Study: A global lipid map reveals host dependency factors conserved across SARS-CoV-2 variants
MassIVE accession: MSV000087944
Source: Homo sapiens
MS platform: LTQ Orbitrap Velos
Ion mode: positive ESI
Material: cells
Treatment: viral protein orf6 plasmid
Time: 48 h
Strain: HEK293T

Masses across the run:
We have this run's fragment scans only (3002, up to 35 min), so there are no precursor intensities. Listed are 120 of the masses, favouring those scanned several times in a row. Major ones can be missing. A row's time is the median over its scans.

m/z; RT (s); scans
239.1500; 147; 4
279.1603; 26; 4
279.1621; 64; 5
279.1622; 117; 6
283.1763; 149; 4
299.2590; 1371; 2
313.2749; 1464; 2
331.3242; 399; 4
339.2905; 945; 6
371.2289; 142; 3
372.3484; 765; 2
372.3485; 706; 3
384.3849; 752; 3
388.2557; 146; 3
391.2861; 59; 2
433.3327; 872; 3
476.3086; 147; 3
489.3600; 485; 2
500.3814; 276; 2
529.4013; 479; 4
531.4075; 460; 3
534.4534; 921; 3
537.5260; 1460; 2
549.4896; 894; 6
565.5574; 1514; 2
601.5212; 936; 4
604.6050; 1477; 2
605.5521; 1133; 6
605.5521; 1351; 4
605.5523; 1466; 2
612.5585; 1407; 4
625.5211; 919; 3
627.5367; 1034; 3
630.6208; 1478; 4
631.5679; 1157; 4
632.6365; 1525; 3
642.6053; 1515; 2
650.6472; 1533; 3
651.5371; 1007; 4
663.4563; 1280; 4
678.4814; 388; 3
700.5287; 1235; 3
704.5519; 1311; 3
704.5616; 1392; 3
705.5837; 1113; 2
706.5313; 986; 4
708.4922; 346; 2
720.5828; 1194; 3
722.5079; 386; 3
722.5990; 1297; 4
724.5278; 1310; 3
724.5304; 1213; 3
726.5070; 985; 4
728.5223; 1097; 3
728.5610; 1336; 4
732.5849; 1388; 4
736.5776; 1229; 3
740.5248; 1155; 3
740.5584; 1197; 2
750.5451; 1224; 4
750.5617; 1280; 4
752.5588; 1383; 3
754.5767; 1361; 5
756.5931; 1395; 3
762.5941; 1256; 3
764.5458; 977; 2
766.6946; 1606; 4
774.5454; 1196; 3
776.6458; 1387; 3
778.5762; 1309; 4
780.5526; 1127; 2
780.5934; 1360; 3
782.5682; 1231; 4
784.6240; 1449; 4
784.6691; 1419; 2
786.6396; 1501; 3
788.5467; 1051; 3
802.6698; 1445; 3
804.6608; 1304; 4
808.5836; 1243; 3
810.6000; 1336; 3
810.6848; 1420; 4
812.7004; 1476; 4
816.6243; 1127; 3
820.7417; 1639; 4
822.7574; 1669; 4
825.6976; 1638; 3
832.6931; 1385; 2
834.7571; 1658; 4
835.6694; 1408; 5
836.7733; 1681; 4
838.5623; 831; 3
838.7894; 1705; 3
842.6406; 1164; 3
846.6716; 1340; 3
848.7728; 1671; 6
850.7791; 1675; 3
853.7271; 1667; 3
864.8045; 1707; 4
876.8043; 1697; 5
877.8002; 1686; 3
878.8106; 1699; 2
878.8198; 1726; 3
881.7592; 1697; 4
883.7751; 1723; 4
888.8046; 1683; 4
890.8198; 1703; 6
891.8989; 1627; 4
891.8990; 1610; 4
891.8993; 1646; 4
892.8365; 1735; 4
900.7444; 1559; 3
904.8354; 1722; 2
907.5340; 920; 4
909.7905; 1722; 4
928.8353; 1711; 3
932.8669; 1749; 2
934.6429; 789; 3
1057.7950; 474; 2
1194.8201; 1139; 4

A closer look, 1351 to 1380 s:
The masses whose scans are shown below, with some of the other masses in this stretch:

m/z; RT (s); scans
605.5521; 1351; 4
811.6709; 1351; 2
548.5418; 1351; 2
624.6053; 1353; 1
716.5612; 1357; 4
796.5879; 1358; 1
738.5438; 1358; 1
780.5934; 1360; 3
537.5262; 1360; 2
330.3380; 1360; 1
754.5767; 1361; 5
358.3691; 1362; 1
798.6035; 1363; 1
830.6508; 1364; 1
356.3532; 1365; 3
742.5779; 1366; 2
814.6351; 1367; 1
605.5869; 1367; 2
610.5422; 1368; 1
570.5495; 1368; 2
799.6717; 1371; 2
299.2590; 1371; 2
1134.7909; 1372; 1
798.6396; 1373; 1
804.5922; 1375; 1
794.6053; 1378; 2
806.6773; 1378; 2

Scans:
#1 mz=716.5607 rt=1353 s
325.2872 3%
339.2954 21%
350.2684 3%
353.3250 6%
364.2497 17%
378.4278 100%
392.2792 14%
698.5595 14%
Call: Ion formula C40H79NO7P+; adduct and structure open. This scan alone may not settle the call. Much of the strong signal is not assigned to this ion.

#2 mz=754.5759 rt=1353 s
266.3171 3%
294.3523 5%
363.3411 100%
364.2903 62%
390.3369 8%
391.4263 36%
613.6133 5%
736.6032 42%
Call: Best ion formula, uncertain: C43H81NO7P+.
Annotated peaks: 390.3369 C25H44NO2+

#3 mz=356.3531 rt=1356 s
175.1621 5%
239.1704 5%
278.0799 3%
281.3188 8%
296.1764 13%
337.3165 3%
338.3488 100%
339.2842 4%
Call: Best ion formula, uncertain: C22H46NO2+. Much of the strong signal is not assigned to this ion.

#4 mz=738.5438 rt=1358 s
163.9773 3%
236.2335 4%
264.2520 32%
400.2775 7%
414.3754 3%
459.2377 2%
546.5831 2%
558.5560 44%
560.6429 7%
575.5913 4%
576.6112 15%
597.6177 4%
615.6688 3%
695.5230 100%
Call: Ion C40H78NNaO7P+, likely [M+Na]+ of C40H78NO7P; structure open. Likely class: Glycerophospholipids. This scan alone may not settle the call.
Annotated peaks: 576.6112 C39H78NO+

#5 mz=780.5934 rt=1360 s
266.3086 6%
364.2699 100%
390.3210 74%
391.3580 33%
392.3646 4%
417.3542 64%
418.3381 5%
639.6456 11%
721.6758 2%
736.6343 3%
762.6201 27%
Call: Best ion formula, uncertain: C45H83NO7P+.

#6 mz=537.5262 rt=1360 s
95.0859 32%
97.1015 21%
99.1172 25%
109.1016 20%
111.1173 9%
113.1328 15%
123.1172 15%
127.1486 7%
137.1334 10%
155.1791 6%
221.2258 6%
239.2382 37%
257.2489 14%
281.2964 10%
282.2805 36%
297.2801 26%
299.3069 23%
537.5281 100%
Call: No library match. Formula: undetermined. Low-mass fragments fit 137.1334 C10H17+, 127.1486 C9H19+, 123.1172 C9H15+, 113.1328 C8H17+, 111.1173 C8H15+, 109.1016 C8H13+, 99.1172 C7H15+, 97.1015 C7H13+, 95.0859 C7H11+.

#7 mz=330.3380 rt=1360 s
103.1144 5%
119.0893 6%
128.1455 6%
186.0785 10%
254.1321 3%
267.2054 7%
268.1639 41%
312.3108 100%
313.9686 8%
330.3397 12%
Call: Best ion formula, uncertain: C20H44NO2+. Much of the strong signal is not assigned to this ion.

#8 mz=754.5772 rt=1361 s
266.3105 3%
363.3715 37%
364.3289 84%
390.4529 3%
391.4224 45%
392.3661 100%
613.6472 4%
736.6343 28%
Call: Ion formula C43H81NO7P+; adduct and structure open. This scan alone may not settle the call.

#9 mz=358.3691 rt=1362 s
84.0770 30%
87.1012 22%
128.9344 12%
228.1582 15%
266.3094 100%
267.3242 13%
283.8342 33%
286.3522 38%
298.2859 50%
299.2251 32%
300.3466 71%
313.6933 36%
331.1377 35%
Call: Best ion formula, uncertain: C22H48NO2+. Much of the strong signal is not assigned to this ion.

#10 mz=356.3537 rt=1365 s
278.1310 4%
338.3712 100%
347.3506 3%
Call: Ion formula C22H46NO2+; adduct and structure open. Much of the strong signal is not assigned to this ion.

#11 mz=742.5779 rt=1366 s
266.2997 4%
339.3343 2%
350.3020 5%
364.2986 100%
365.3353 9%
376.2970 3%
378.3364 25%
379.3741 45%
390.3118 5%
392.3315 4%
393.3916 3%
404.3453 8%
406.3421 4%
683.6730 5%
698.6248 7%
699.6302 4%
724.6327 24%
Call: Tentatively the lipid PC 34:1 (C42H82NO8P, [M+H-H2O]+).
Annotated peaks: 364.2986 C19H43NO3P+

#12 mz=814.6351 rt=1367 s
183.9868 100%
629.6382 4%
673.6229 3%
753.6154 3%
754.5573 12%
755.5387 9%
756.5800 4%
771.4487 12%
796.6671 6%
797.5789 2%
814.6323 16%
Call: Ion formula C46H89NO8P+; adduct and structure open. This scan alone may not settle the call.

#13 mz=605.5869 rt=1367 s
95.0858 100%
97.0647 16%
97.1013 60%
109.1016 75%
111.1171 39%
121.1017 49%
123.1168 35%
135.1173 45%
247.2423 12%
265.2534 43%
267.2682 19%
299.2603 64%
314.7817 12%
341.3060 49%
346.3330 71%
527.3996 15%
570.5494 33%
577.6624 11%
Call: Reads as inorganic or metal-containing ion. This scan alone may not settle the call.

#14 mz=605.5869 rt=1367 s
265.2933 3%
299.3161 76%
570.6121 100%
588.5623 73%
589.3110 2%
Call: Reads as inorganic or metal-containing ion.

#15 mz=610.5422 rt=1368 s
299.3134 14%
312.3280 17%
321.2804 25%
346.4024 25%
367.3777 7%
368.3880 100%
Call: Best ion formula, uncertain: C37H72NO5+. This scan alone may not settle the call.

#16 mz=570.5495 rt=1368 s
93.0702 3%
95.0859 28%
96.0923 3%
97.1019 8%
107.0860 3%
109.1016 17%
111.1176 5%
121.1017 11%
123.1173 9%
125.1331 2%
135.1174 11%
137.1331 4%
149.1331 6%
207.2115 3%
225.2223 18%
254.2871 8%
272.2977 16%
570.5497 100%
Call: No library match. Formula: undetermined. Low-mass fragments fit 149.1331 C11H17+, 137.1331 C10H17+, 135.1174 C10H15+, 125.1331 C9H17+, 123.1173 C9H15+, 121.1017 C9H13+, 111.1176 C8H15+, 109.1016 C8H13+, 107.0860 C8H11+, 97.1019 C7H13+, 95.0859 C7H11+, 93.0702 C7H9+.

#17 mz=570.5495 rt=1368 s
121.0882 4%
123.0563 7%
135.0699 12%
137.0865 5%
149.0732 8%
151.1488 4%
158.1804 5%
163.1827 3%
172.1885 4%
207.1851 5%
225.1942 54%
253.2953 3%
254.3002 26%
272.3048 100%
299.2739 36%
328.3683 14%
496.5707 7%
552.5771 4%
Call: Best ion formula, uncertain: C35H72NO4+. This scan alone may not settle the call. Much of the strong signal is not assigned to this ion.

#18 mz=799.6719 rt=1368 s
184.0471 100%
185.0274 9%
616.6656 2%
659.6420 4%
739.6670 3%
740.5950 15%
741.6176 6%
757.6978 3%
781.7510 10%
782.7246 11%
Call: Best ion formula, uncertain: C46H92N2O6P+. This scan alone may not settle the call.

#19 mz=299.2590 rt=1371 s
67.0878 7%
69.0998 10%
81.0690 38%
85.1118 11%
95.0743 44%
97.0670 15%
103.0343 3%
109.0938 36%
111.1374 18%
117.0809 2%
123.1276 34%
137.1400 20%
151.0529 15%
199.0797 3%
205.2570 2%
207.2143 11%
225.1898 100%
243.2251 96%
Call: Ion formula C18H35O3+; adduct and structure open. This scan alone may not settle the call. Much of the strong signal is not assigned to this ion.

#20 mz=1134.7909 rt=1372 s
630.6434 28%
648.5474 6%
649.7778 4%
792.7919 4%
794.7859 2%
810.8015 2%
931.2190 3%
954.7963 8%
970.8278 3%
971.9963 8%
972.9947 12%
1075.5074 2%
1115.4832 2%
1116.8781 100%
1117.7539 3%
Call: Best ion formula, uncertain: C60H112NO18+. This scan alone may not settle the call.

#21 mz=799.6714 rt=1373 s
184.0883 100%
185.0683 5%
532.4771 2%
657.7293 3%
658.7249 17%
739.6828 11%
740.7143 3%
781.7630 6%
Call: Likely the lipid SM 41:2;O2 (C46H91N2O6P, [M+H]+). This scan alone may not settle the call.

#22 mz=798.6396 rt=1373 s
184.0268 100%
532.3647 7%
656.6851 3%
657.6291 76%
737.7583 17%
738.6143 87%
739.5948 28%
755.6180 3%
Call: Best ion formula, uncertain: C46H89NO7P+. This scan alone may not settle the call.

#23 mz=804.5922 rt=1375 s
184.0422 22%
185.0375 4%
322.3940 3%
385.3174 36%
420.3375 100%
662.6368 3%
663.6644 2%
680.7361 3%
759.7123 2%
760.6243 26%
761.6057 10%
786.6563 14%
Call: Ion formula C47H83NO7P+; adduct and structure open. Likely class: Glycerophospholipids. This scan alone may not settle the call.
Annotated peaks: 185.0375 C8H10O3P+

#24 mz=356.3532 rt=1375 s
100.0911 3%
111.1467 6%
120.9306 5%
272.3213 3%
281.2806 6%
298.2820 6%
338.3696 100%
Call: Best ion formula, uncertain: C22H46NO2+. Much of the strong signal is not assigned to this ion.

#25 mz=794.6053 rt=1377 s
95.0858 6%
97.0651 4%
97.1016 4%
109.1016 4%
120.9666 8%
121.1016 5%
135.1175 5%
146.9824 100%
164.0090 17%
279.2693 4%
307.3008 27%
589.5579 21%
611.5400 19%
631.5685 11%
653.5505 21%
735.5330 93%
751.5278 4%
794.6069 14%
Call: Tentatively the lipid PC O-36:2 (C44H86NO7P, [M+Na]+).
Annotated peaks: 794.6069 C44H86NNaO7P+ precursor | 735.5330 C41H77NaO7P+ loss of C3H9N | 631.5685 C41H75O4+ | 589.5579 C39H73O3+ | 307.3008 C21H39O+ | 164.0090 C2H8NNaO4P+ | 146.9824 C2H5NaO4P+ | 135.1175 C10H15+ | 121.1016 C9H13+ | 109.1016 C8H13+ | 95.0858 C7H11+

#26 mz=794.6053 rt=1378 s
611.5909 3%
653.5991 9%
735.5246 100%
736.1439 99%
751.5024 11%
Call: Ion formula C44H86NNaO7P+; adduct and structure open. This scan alone may not settle the call. Much of the strong signal is not assigned to this ion.

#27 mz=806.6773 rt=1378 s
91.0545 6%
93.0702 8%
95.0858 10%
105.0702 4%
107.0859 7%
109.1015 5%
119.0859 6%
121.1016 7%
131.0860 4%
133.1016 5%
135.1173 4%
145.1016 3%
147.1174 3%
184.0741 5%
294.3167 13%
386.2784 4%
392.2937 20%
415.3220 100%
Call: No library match. Formula: undetermined. Low-mass fragments fit 121.1016 C9H13+, 119.0859 C9H11+, 109.1015 C8H13+, 107.0859 C8H11+, 95.0858 C7H11+, 93.0702 C7H9+, 91.0545 C7H7+.

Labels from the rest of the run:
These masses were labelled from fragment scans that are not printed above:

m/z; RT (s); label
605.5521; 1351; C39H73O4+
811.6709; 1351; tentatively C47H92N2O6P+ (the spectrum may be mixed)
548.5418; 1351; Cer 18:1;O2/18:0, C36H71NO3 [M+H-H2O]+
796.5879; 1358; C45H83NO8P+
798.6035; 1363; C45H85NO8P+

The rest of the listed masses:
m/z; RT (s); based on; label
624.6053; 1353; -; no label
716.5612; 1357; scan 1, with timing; probably [M+H]+ of the molecule that gives 738.5438 (C40H78NO7P)
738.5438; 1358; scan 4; probably C40H78NO7P [M+Na]+
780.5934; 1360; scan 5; tentatively C45H83NO7P+
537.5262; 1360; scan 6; no label
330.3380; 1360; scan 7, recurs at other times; tentatively C20H44NO2+ (the spectrum may be mixed) (perhaps background, or a peak's tail)
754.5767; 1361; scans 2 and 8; tentatively C43H81NO7P+
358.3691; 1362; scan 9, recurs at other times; tentatively C22H48NO2+ (the spectrum may be mixed) (perhaps background, or a peak's tail)
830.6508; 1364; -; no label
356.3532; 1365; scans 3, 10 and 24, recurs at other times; tentatively C22H46NO2+ (the spectrum may be mixed) (perhaps background, or a peak's tail)
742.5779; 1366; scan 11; tentatively PC 34:1, C42H82NO8P [M+H-H2O]+
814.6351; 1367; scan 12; probably C46H89NO8P+
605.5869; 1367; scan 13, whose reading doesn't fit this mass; no label
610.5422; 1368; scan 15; tentatively C37H72NO5+
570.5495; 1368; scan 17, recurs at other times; tentatively C35H72NO4+ (the spectrum may be mixed) (perhaps background, or a peak's tail)
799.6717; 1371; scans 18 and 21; likely SM 41:2;O2, C46H91N2O6P [M+H]+
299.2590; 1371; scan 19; probably C18H35O3+ (the spectrum may be mixed)
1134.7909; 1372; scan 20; tentatively C60H112NO18+
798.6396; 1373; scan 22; tentatively C46H89NO7P+
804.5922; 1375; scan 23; probably C47H83NO7P+
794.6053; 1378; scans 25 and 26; tentatively PC O-36:2, C44H86NO7P [M+Na]+
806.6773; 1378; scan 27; no label

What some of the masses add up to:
- At 1358 s, 2 masses probably come from one molecule, C40H78NO7P: 738.5438 [M+Na]+ and 716.5612 [M+H]+.